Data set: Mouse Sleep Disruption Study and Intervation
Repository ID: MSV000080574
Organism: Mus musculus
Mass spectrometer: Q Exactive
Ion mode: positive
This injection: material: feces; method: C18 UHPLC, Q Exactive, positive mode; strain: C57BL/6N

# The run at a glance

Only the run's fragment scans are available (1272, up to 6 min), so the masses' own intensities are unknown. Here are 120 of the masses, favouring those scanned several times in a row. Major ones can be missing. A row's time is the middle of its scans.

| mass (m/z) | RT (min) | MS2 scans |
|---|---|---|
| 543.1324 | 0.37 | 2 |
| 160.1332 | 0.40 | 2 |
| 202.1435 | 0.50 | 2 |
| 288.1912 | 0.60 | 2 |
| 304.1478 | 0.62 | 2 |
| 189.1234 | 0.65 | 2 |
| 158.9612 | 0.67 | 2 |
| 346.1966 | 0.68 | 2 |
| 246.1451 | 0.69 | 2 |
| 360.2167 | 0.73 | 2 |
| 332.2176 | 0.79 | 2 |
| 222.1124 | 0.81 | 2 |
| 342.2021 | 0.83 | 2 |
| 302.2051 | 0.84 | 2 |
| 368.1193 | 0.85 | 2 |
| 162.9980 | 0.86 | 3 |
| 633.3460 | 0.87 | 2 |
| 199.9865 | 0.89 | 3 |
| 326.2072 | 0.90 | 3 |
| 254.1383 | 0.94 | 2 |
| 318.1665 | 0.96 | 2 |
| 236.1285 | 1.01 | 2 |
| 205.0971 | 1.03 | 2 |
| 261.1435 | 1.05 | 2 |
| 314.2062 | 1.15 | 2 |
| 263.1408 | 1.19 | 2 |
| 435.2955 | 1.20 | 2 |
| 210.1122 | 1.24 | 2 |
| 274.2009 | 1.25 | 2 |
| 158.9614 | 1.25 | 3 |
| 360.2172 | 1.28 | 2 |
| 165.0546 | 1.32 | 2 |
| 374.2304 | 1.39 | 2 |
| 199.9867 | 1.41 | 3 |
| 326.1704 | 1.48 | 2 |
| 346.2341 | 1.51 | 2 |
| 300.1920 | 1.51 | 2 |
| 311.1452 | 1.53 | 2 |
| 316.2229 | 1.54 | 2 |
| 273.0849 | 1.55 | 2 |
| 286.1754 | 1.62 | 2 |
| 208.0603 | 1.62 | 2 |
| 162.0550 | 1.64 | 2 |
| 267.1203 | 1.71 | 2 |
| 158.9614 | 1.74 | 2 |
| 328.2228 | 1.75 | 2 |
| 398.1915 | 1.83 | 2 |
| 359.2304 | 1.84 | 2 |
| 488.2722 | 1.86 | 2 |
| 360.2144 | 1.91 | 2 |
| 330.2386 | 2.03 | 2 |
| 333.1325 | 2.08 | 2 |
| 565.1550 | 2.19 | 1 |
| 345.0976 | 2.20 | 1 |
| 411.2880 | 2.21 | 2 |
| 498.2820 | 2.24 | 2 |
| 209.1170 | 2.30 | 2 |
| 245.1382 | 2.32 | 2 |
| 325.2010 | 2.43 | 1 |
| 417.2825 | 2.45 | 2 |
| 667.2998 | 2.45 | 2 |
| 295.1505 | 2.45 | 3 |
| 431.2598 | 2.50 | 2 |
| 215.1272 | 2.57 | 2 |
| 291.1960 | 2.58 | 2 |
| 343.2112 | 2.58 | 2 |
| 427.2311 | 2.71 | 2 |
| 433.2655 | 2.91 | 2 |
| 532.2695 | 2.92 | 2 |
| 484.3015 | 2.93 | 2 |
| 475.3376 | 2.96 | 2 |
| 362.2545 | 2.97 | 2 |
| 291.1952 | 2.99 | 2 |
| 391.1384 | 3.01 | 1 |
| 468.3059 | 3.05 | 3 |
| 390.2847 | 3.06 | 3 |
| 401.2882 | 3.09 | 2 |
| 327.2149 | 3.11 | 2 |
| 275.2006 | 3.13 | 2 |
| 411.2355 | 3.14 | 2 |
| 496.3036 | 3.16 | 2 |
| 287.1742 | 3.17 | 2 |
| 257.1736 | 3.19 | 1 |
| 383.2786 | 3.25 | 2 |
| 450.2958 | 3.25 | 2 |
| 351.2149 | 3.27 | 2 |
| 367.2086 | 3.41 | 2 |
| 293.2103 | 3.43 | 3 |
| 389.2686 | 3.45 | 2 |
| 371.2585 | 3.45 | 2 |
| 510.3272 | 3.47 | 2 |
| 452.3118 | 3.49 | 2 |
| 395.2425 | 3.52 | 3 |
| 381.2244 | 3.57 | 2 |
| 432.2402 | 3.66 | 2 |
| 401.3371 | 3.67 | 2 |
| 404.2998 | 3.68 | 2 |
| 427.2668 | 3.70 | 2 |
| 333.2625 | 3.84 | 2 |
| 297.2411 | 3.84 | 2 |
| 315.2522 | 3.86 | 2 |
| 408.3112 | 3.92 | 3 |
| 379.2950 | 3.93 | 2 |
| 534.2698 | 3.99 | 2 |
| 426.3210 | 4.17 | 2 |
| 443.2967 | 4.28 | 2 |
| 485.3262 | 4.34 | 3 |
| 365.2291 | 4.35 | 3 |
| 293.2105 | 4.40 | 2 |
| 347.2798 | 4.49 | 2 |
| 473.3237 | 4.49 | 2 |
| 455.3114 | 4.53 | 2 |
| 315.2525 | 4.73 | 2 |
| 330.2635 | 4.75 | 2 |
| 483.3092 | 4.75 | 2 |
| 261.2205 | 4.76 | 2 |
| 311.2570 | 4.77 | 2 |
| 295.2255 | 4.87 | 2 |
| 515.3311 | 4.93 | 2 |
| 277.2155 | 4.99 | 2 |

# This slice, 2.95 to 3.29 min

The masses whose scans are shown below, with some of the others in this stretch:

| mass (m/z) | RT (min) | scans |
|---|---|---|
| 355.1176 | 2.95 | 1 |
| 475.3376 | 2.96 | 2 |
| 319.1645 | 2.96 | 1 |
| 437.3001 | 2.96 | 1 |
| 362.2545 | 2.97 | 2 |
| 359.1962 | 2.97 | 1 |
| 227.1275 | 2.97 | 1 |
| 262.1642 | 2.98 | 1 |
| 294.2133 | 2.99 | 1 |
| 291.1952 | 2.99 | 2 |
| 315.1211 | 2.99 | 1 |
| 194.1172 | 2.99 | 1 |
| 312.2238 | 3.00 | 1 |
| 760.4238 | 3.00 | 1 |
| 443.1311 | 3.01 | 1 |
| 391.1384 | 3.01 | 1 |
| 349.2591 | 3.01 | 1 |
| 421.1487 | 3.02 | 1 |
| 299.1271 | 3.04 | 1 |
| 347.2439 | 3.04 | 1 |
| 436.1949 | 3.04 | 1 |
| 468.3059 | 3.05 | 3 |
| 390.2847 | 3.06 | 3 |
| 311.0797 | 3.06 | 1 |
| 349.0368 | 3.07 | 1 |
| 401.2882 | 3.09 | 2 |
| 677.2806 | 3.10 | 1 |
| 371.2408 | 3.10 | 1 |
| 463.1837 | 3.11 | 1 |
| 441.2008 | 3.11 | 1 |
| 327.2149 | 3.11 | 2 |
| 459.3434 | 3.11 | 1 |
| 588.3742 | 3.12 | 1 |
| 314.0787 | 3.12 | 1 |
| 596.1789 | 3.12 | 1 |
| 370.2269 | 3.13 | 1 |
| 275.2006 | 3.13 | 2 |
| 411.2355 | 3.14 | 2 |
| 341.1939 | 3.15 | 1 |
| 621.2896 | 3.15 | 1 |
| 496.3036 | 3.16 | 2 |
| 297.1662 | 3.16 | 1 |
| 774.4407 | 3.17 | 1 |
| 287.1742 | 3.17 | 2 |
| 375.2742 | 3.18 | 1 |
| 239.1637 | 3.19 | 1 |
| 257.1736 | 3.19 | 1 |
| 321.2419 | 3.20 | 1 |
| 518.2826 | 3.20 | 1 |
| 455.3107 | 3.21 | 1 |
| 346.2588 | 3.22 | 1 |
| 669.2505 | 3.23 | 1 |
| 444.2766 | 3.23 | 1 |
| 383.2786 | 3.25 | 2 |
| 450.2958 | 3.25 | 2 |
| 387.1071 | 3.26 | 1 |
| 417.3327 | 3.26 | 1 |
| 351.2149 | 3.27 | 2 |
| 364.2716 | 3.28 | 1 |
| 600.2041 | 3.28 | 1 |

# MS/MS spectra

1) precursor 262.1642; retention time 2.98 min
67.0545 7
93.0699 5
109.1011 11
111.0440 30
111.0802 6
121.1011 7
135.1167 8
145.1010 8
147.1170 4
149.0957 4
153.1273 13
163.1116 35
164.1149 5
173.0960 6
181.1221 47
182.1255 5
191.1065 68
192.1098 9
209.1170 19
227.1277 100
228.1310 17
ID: C12H24NO5+; most likely C12H20O5 as [M+NH4]+. No structure assigned. (p = 0.99).
Peak formulas, by exact mass: m/z 67.0545 C5H7+ | m/z 93.0699 C7H9+ | m/z 109.1011 C8H13+ | m/z 111.0440 C6H7O2+ | m/z 111.0802 C7H11O+ | m/z 135.1167 C10H15+ | m/z 145.1010 C11H13+ | m/z 147.1170 C11H15+ | m/z 149.0957 C10H13O+ | m/z 153.1273 C10H17O+ | m/z 163.1116 C11H15O+ | m/z 173.0960 C12H13O+ | m/z 181.1221 C11H17O2+ | m/z 191.1065 C12H15O2+ | m/z 209.1170 C12H17O3+ loss of 2 H2O + NH3 | m/z 227.1277 C12H19O4+ loss of H2O + NH3

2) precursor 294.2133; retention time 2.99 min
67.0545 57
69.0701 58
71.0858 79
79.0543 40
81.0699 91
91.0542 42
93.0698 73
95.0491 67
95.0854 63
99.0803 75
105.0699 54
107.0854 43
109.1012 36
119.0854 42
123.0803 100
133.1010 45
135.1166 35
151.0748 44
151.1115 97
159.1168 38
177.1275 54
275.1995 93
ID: Ion formula probably C18H29O3+. What was isolated is the M+1 isotope of that ion. (p = 0.79)

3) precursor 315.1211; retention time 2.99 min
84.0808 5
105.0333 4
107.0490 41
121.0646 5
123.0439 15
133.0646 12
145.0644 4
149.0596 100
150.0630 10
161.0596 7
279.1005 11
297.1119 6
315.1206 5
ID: C18H19O5+; most likely C18H18O5 as [M+H]+. No structure assigned. (p = 0.98).
Peak formulas, by exact mass: m/z 105.0333 C7H5O+ | m/z 107.0490 C7H7O+ | m/z 121.0646 C8H9O+ | m/z 123.0439 C7H7O2+ | m/z 133.0646 C9H9O+ | m/z 145.0644 C10H9O+ | m/z 149.0596 C9H9O2+ | m/z 161.0596 C10H9O2+ | m/z 279.1005 C18H15O3+ loss of 2 H2O | m/z 297.1119 C18H17O4+ loss of H2O | m/z 315.1206 C18H19O5+ (precursor)
Possible structures for C18H18O5 [M+H]+ (probability): 4-Hydroxyenterolactone, O=C1OCC(Cc2cccc(O)c2)C1Cc1ccc(O)c(O)c1: 23% | 4'-Hydroxyenterolactone, O=C1OCC(Cc2ccc(O)c(O)c2)C1Cc1cccc(O)c1: 20% | 5-Hydroxyenterolactone, O=C1OCC(Cc2cccc(O)c2)C1Cc1cc(O)cc(O)c1: 6% | 2'-Hydroxyenterolactone, O=C1OCC(Cc2cccc(O)c2O)C1Cc1cccc(O)c1: 5% | none of these: 46%

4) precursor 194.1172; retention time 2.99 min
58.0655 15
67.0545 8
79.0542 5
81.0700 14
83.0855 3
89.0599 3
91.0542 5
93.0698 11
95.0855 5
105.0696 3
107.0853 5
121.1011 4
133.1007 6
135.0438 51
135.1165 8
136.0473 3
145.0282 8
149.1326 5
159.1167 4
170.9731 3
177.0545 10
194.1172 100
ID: Ion formula C11H16NO2+; adduct and structure open. (p = 1.00).
Peak formulas, by exact mass: m/z 58.0655 C3H8N+ | m/z 67.0545 C5H7+ | m/z 79.0542 C6H7+ | m/z 81.0700 C6H9+ | m/z 83.0855 C6H11+ | m/z 91.0542 C7H7+ | m/z 93.0698 C7H9+ | m/z 95.0855 C7H11+ loss of C4H5NO2 | m/z 105.0696 C8H9+ loss of C3H7NO2 | m/z 107.0853 C8H11+ loss of C3H5NO2 | m/z 133.1007 C10H13+ loss of CH3NO2 | m/z 135.0438 C8H7O2+ loss of C3H9N | m/z 135.1165 C10H15+ loss of CHNO2 | m/z 194.1172 C11H16NO2+ (precursor)

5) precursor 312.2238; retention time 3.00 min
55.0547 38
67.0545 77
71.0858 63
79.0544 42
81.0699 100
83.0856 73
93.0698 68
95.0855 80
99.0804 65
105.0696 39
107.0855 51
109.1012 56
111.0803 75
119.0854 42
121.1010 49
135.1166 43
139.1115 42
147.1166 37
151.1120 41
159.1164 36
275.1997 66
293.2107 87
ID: Low-mass fragments fit 109.1012 C8H13+, 107.0855 C8H11+, 105.0696 C8H9+, 95.0855 C7H11+, 93.0698 C7H9+, 83.0856 C6H11+, 81.0699 C6H9+, 79.0544 C6H7+, 71.0858 C5H11+, 67.0545 C5H7+, 55.0547 C4H7+.

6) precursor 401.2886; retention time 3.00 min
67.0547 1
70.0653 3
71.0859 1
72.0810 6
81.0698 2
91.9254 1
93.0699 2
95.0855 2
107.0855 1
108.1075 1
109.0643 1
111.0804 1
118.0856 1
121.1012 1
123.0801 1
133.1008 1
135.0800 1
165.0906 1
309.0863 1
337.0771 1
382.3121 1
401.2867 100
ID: Low-mass fragments fit 133.1008 C10H13+, 118.0856 C5H12NO2+, 107.0855 C8H11+, 95.0855 C7H11+, 93.0699 C7H9+, 81.0698 C6H9+, 72.0810 C4H10N+, 71.0859 C5H11+, 70.0653 C4H8N+, 67.0547 C5H7+. Possible markers: 70.0653 (proline immonium).

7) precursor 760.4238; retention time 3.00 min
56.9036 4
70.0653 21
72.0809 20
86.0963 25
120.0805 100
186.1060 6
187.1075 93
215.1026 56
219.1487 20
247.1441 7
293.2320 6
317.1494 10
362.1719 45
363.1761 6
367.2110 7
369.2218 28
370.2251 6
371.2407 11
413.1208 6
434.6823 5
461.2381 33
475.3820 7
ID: C37H58N7O10+; most likely C37H57N7O10 as [M+H]+. No structure assigned. A better scan would help confirm this. (p = 0.90).
Peak formulas, by exact mass: m/z 70.0653 C4H8N+ | m/z 72.0809 C4H10N+ | m/z 86.0963 C5H12N+ | m/z 120.0805 C8H10N+ | m/z 187.1075 C8H15N2O3+ | m/z 219.1487 C13H19N2O+ | m/z 247.1441 C14H19N2O2+

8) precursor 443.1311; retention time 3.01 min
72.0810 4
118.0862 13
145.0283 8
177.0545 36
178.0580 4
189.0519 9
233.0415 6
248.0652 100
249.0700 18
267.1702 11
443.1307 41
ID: C21H24NaO9+; most likely C21H24O9 as [M+Na]+. No structure assigned. A better scan would help confirm this. (p = 0.90).
Peak formulas, by exact mass: m/z 145.0283 C9H5O2+ | m/z 177.0545 C10H9O3+ | m/z 189.0519 C9H10NaO3+ | m/z 233.0415 C10H10NaO5+ | m/z 248.0652 C11H13NaO5+• | m/z 443.1307 C21H24NaO9+ (precursor)

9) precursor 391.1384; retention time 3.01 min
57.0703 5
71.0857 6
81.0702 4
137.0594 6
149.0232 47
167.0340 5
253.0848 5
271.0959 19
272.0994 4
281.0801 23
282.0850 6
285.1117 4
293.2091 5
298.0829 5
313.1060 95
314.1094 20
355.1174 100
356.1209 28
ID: C20H23O8+; most likely C20H22O8 as [M+H]+. No structure assigned. (p = 0.95).
Peak formulas, by exact mass: m/z 57.0703 C4H9+ | m/z 71.0857 C5H11+ | m/z 81.0702 C6H9+ | m/z 137.0594 C8H9O2+ | m/z 149.0232 C8H5O3+ | m/z 167.0340 C8H7O4+ | m/z 253.0848 C16H13O3+ | m/z 271.0959 C16H15O4+ | m/z 281.0801 C17H13O4+ | m/z 285.1117 C17H17O4+ | m/z 313.1060 C18H17O5+ loss of C2H6O3 | m/z 355.1174 C20H19O6+ loss of 2 H2O

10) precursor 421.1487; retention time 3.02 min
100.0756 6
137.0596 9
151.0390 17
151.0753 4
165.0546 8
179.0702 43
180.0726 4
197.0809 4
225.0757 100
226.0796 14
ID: Comes out with scan 8, and the two masses fit one molecule, C21H24O9, as [M+Na]+ there and [M+H]+ here. That would make the ion C21H25O9+.
Peak formulas, by exact mass: m/z 137.0596 C8H9O2+ | m/z 151.0390 C8H7O3+ | m/z 151.0753 C9H11O2+ | m/z 165.0546 C9H9O3+ | m/z 179.0702 C10H11O3+ | m/z 197.0809 C10H13O4+ | m/z 225.0757 C11H13O5+

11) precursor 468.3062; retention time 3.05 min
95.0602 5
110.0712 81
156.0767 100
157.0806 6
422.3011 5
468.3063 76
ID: C24H42N3O6+; most likely C24H41N3O6 as [M+H]+. No structure assigned. (p = 0.95).
Peak formulas, by exact mass: m/z 95.0602 C5H7N2+ | m/z 110.0712 C5H8N3+ | m/z 156.0767 C6H10N3O2+ | m/z 422.3011 C23H40N3O4+ loss of CH2O2 | m/z 468.3063 C24H42N3O6+ (precursor)

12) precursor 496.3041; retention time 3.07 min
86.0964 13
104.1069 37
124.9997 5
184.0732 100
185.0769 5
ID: [M+H]+ of PC 15:0, C23H46NO8P. (p = 0.94).
Peak formulas, by exact mass: m/z 86.0964 C5H12N+ | m/z 104.1069 C5H14NO+ | m/z 124.9997 C2H6O4P+ | m/z 184.0732 C5H15NO4P+

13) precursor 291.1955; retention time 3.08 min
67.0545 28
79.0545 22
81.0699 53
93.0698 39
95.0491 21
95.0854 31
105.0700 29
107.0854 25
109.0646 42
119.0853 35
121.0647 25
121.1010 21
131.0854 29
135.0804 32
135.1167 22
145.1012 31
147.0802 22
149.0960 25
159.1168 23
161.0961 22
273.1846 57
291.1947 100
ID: Ion formula C18H27O3+; adduct and structure open. (p = 1.00).
Peak formulas, by exact mass: m/z 67.0545 C5H7+ | m/z 79.0545 C6H7+ | m/z 81.0699 C6H9+ | m/z 93.0698 C7H9+ | m/z 95.0491 C6H7O+ | m/z 95.0854 C7H11+ | m/z 105.0700 C8H9+ | m/z 107.0854 C8H11+ | m/z 109.0646 C7H9O+ | m/z 119.0853 C9H11+ | m/z 121.0647 C8H9O+ | m/z 131.0854 C10H11+ | m/z 135.0804 C9H11O+ | m/z 135.1167 C10H15+ | m/z 145.1012 C11H13+ | m/z 147.0802 C10H11O+ | m/z 149.0960 C10H13O+ | m/z 159.1168 C12H15+ | m/z 161.0961 C11H13O+ | m/z 273.1846 C18H25O2+ loss of H2O | m/z 291.1947 C18H27O3+ (precursor)

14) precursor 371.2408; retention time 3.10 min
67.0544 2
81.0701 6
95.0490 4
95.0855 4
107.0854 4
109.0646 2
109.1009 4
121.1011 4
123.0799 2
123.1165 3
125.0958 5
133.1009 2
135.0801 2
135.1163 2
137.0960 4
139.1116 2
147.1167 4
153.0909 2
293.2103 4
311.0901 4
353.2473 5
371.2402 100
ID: Low-mass fragments fit 147.1167 C11H15+, 135.1163 C10H15+, 133.1009 C10H13+, 123.1165 C9H15+, 109.1009 C8H13+, 107.0854 C8H11+, 95.0855 C7H11+, 81.0701 C6H9+, 67.0544 C5H7+.

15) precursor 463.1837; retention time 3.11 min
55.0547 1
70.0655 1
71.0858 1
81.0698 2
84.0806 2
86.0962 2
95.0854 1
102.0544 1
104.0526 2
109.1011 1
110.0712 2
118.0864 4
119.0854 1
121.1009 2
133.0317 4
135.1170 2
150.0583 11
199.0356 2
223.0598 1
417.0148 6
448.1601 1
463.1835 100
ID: Ion formula probably C24H28N2NaO6+. (p = 0.86). Class: Cinnamic acids and derivatives. A better scan would help confirm this.
Peak formulas, by exact mass: m/z 55.0547 C4H7+ | m/z 70.0655 C4H8N+ | m/z 71.0858 C5H11+ | m/z 81.0698 C6H9+ | m/z 84.0806 C5H10N+ | m/z 86.0962 C5H12N+ | m/z 95.0854 C7H11+ | m/z 102.0544 C4H8NO2+ | m/z 109.1011 C8H13+ | m/z 118.0864 C5H12NO2+ | m/z 119.0854 C9H11+ | m/z 135.1170 C10H15+ | m/z 223.0598 C11H11O5+ | m/z 448.1601 C23H25N2NaO6+• | m/z 463.1835 C24H28N2NaO6+ (precursor)

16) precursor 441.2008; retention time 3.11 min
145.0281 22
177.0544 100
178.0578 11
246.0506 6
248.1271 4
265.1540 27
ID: Formula C24H28N2O6, ion [M+H]+. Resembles Diferuloyl putrescine (COc1cc(C=CC(=O)NCCCCNC(=O)C=Cc2ccc(O)c(OC)c2)ccc1O) but not peak for peak; possibly an isomer.
Peak formulas, by exact mass: m/z 145.0281 C9H5O2+ | m/z 177.0544 C10H9O3+ | m/z 248.1271 C14H18NO3+ | m/z 265.1540 C14H21N2O3+

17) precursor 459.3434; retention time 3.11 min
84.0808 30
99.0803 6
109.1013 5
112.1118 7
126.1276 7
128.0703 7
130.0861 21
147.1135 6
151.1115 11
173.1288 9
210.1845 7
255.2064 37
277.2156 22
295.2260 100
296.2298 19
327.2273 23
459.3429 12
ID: Ion formula probably C24H47N2O6+. A better scan would help confirm this. (p = 0.89).
Peak formulas, by exact mass: m/z 84.0808 C5H10N+ | m/z 99.0803 C6H11O+ | m/z 109.1013 C8H13+ | m/z 112.1118 C7H14N+ | m/z 126.1276 C8H16N+ | m/z 128.0703 C6H10NO2+ | m/z 130.0861 C6H12NO2+ | m/z 147.1135 C6H15N2O2+ | m/z 151.1115 C10H15O+ | m/z 173.1288 C8H17N2O2+ | m/z 210.1845 C13H24NO+ | m/z 255.2064 C14H27N2O2+ | m/z 295.2260 C18H31O3+ | m/z 327.2273 C17H31N2O4+ | m/z 459.3429 C24H47N2O6+ (precursor)

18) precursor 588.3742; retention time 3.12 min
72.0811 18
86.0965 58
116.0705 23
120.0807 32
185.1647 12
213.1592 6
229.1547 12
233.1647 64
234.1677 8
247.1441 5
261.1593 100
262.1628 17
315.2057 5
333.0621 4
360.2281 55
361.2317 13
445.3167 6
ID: C31H50N5O6+; most likely C31H49N5O6 as [M+H]+. No structure assigned. (p = 0.99).
Peak formulas, by exact mass: m/z 72.0811 C4H10N+ | m/z 86.0965 C5H12N+ | m/z 116.0705 C5H10NO2+ | m/z 120.0807 C8H10N+ | m/z 185.1647 C10H21N2O+ | m/z 213.1592 C11H21N2O2+ | m/z 229.1547 C11H21N2O3+ | m/z 233.1647 C14H21N2O+ | m/z 247.1441 C14H19N2O2+ | m/z 261.1593 C15H21N2O2+ | m/z 315.2057 C19H27N2O2+ | m/z 360.2281 C20H30N3O3+ | m/z 445.3167 C25H41N4O3+

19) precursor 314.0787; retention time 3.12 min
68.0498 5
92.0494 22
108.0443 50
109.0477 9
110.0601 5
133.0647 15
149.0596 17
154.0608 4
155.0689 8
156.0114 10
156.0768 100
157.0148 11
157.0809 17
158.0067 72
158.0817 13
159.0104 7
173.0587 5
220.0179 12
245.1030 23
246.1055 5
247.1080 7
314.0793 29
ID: Low-mass fragments fit 158.0817 C7H12NO3+, 92.0494 C6H6N+, 68.0498 C4H6N+.

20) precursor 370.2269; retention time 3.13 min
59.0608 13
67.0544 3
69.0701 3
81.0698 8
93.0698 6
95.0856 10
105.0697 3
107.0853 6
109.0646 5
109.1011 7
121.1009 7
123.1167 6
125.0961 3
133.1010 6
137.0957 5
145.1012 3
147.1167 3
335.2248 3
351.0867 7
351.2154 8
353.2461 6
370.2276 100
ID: Low-mass fragments fit 147.1167 C11H15+, 145.1012 C11H13+, 133.1010 C10H13+, 123.1167 C9H15+, 109.1011 C8H13+, 107.0853 C8H11+, 105.0697 C8H9+, 95.0856 C7H11+, 93.0698 C7H9+, 81.0698 C6H9+, 69.0701 C5H9+, 67.0544 C5H7+, 59.0608 C2H7N2+.

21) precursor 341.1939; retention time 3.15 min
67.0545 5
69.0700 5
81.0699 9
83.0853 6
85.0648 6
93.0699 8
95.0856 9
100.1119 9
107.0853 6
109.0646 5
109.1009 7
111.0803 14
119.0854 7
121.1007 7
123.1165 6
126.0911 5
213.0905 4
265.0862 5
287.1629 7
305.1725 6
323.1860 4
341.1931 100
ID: Ion formula probably C16H30NaO6+. (p = 0.59).
Peak formulas, by exact mass: m/z 67.0545 C5H7+ | m/z 69.0700 C5H9+ | m/z 81.0699 C6H9+ | m/z 83.0853 C6H11+ | m/z 85.0648 C5H9O+ | m/z 93.0699 C7H9+ | m/z 95.0856 C7H11+ | m/z 107.0853 C8H11+ | m/z 109.0646 C7H9O+ | m/z 109.1009 C8H13+ | m/z 111.0803 C7H11O+ | m/z 119.0854 C9H11+ | m/z 123.1165 C9H15+ | m/z 341.1931 C16H30NaO6+ (precursor)

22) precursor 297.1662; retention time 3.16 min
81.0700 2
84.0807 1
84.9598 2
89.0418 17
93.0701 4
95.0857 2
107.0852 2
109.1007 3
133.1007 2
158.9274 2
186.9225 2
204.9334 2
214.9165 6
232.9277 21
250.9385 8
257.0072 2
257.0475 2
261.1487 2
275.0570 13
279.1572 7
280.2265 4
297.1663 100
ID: Ion formula probably C14H26NaO5+. A better scan would help confirm this.

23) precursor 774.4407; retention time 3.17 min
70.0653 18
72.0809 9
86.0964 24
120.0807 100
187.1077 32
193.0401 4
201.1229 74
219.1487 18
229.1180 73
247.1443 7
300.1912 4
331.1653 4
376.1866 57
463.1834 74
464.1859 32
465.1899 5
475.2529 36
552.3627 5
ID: Ion formula probably C38H60N7O10+. (p = 0.67).
Peak formulas, by exact mass: m/z 70.0653 C4H8N+ | m/z 72.0809 C4H10N+ | m/z 86.0964 C5H12N+ | m/z 120.0807 C8H10N+ | m/z 187.1077 C8H15N2O3+ | m/z 201.1229 C9H17N2O3+ | m/z 219.1487 C13H19N2O+ | m/z 247.1443 C14H19N2O2+ | m/z 463.1834 C21H27N4O8+

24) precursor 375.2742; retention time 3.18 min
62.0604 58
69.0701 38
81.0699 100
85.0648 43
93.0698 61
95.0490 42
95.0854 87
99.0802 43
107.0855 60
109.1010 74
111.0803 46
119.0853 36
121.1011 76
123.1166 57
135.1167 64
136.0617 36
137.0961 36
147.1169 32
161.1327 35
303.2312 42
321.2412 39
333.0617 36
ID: C20H39O6+; most likely C20H38O6 as [M+H]+. No structure assigned. (p = 0.82).
Peak formulas, by exact mass: m/z 69.0701 C5H9+ | m/z 81.0699 C6H9+ | m/z 85.0648 C5H9O+ | m/z 93.0698 C7H9+ | m/z 95.0490 C6H7O+ | m/z 95.0854 C7H11+ | m/z 99.0802 C6H11O+ | m/z 107.0855 C8H11+ | m/z 109.1010 C8H13+ | m/z 111.0803 C7H11O+ | m/z 119.0853 C9H11+ | m/z 123.1166 C9H15+ | m/z 135.1167 C10H15+ | m/z 137.0961 C9H13O+ | m/z 147.1169 C11H15+ | m/z 161.1327 C12H17+ | m/z 303.2312 C20H31O2+ | m/z 321.2412 C20H33O3+ loss of 3 H2O

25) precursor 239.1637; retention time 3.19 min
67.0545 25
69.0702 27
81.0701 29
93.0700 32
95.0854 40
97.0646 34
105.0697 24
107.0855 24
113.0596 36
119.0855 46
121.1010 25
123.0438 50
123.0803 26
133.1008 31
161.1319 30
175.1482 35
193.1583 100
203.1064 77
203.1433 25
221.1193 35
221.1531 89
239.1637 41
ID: Precursor loses H2O to 221.1531, 2 H2O to 203.1433, CH2O2 to 193.1583, CH2O2 + H2O to 175.1482. Low-mass fragments fit 161.1319 C12H17+, 133.1008 C10H13+, 119.0855 C9H11+, 107.0855 C8H11+, 105.0697 C8H9+, 95.0854 C7H11+, 93.0700 C7H9+, 81.0701 C6H9+, 69.0702 C5H9+, 67.0545 C5H7+.

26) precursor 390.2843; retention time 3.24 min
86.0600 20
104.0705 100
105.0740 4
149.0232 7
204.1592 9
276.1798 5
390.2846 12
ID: Formula candidates: C20H40NO6+ 0.82. If C20H40NO6+: assigned product ions: 276.1798 C13H26NO5+, 204.1592 C10H22NO3+, 149.0232 C8H5O3+, 104.0705 C4H10NO2+, 86.0600 C4H8NO+.

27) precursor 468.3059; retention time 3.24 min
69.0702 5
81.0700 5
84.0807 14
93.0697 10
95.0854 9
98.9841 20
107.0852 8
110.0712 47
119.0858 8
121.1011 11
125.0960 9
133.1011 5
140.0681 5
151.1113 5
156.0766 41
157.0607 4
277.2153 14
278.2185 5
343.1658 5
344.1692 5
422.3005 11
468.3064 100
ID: Ion formula probably C24H42N3O6+. (p = 0.78).
Peak formulas, by exact mass: m/z 69.0702 C5H9+ | m/z 81.0700 C6H9+ | m/z 84.0807 C5H10N+ | m/z 93.0697 C7H9+ | m/z 95.0854 C7H11+ | m/z 107.0852 C8H11+ | m/z 110.0712 C5H8N3+ | m/z 119.0858 C9H11+ | m/z 125.0960 C8H13O+ | m/z 133.1011 C10H13+ | m/z 151.1113 C10H15O+ | m/z 156.0766 C6H10N3O2+ | m/z 157.0607 C6H9N2O3+ | m/z 277.2153 C18H29O2+ | m/z 422.3005 C23H40N3O4+ loss of CH2O2 | m/z 468.3064 C24H42N3O6+ (precursor)

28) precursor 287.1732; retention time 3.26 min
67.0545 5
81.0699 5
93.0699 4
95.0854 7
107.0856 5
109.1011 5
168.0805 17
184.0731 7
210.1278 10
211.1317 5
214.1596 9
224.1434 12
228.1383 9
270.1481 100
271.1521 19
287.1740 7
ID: C17H23N2O2+; most likely C17H22N2O2 as [M+H]+. No structure assigned. (p = 0.93).
Peak formulas, by exact mass: m/z 67.0545 C5H7+ | m/z 81.0699 C6H9+ | m/z 93.0699 C7H9+ | m/z 95.0854 C7H11+ | m/z 107.0856 C8H11+ | m/z 109.1011 C8H13+ | m/z 168.0805 C12H10N+ | m/z 210.1278 C15H16N+ loss of C2H7NO2 | m/z 214.1596 C15H20N+ loss of C2H3NO2 | m/z 224.1434 C16H18N+ loss of CH5NO2 | m/z 228.1383 C15H18NO+ loss of C2H5NO | m/z 270.1481 C17H20NO2+ loss of NH3 | m/z 287.1740 C17H23N2O2+ (precursor)

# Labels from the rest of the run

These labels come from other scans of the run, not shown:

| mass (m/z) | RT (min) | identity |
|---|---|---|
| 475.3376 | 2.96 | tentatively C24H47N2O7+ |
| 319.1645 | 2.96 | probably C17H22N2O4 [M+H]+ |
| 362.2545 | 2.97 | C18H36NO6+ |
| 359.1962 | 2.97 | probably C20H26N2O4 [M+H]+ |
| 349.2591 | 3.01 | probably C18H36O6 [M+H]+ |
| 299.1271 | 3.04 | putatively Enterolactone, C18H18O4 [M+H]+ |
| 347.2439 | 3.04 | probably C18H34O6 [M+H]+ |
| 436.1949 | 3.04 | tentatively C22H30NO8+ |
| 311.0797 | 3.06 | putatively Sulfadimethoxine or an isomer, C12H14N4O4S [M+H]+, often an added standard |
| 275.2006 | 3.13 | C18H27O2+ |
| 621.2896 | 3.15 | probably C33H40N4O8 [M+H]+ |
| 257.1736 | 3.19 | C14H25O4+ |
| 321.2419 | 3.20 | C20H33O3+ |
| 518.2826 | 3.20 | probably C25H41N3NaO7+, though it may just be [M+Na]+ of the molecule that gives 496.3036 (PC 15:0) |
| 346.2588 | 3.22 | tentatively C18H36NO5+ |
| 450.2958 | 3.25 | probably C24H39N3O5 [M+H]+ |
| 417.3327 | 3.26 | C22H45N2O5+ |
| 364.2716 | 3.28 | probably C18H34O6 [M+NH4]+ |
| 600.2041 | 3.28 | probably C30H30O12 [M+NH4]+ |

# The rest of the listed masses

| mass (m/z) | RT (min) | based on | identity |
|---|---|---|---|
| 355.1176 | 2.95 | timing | probably [M+H-2H2O]+ of the molecule that gives 391.1384 (C20H22O8) |
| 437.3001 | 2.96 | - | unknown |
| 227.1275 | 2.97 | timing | probably [M+H-H2O]+ of the molecule that gives 262.1642 (C12H20O5) |
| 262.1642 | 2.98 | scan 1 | probably C12H20O5 [M+NH4]+ |
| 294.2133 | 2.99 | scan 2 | perhaps an isotope peak of C18H29O3+ |
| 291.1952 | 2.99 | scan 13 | C18H27O3+ |
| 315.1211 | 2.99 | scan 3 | probably C18H18O5 [M+H]+ |
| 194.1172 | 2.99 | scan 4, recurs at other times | C11H16NO2+ (perhaps background, or a peak's tail) |
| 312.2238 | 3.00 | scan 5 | unknown |
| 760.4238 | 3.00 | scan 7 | probably C37H57N7O10 [M+H]+ |
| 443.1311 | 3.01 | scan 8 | probably C21H24O9 [M+Na]+ |
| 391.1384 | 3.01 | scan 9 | probably C20H22O8 [M+H]+ |
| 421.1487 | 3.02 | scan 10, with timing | probably [M+H]+ of the molecule that gives 443.1311 (C21H24O9) |
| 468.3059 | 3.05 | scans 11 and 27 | probably C24H41N3O6 [M+H]+ |
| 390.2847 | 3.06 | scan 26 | unknown |
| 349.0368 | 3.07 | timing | probably [M+K]+ of the molecule that gives 311.0797 (putatively Sulfadimethoxine or an isomer), often an added standard |
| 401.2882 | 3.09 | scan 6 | unknown |
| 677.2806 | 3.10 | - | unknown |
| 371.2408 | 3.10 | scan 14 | unknown |
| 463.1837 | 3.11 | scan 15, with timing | probably [M+Na]+ of the molecule that gives 441.2008 (tentatively Diferuloyl putrescine or an isomer) |
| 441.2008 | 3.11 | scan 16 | tentatively Diferuloyl putrescine or an isomer, C24H28N2O6 [M+H]+ |
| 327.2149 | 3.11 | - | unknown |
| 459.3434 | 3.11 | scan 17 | tentatively C24H47N2O6+ |
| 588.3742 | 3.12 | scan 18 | probably C31H49N5O6 [M+H]+ |
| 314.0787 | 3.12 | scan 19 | unknown |
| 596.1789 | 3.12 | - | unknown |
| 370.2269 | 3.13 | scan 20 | unknown |
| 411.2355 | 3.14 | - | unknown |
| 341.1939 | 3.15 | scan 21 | tentatively C16H30NaO6+ |
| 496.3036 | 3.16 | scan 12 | PC 15:0, C23H46NO8P [M+H]+ |
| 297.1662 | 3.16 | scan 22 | tentatively C14H26NaO5+ |
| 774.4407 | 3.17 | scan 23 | tentatively C38H60N7O10+ |
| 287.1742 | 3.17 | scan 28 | probably C17H22N2O2 [M+H]+ |
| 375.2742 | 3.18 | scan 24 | probably C20H38O6 [M+H]+ |
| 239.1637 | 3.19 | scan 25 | unknown |
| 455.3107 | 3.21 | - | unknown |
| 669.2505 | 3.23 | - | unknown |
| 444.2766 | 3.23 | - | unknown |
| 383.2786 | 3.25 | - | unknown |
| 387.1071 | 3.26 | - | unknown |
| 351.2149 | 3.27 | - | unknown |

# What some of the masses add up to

- At 2.98 min, 2 masses probably come from one molecule, C12H20O5: 262.1642 [M+NH4]+ and 227.1275 [M+H-H2O]+.
- At 3.01 min, 2 masses probably come from one molecule, C21H24O9: 443.1311 [M+Na]+ and 421.1487 [M+H]+.
- At 3.01 min, 2 masses probably come from one molecule, C20H22O8: 391.1384 [M+H]+ and 355.1176 [M+H-2H2O]+.
- At 3.06 min, 2 masses probably come from one molecule, putatively Sulfadimethoxine or an isomer (C12H14N4O4S), often an added standard: 311.0797 [M+H]+ and 349.0368 [M+K]+.
- At 3.11 min, 2 masses probably come from one molecule, tentatively Diferuloyl putrescine or an isomer (C24H28N2O6): 441.2008 [M+H]+ and 463.1837 [M+Na]+.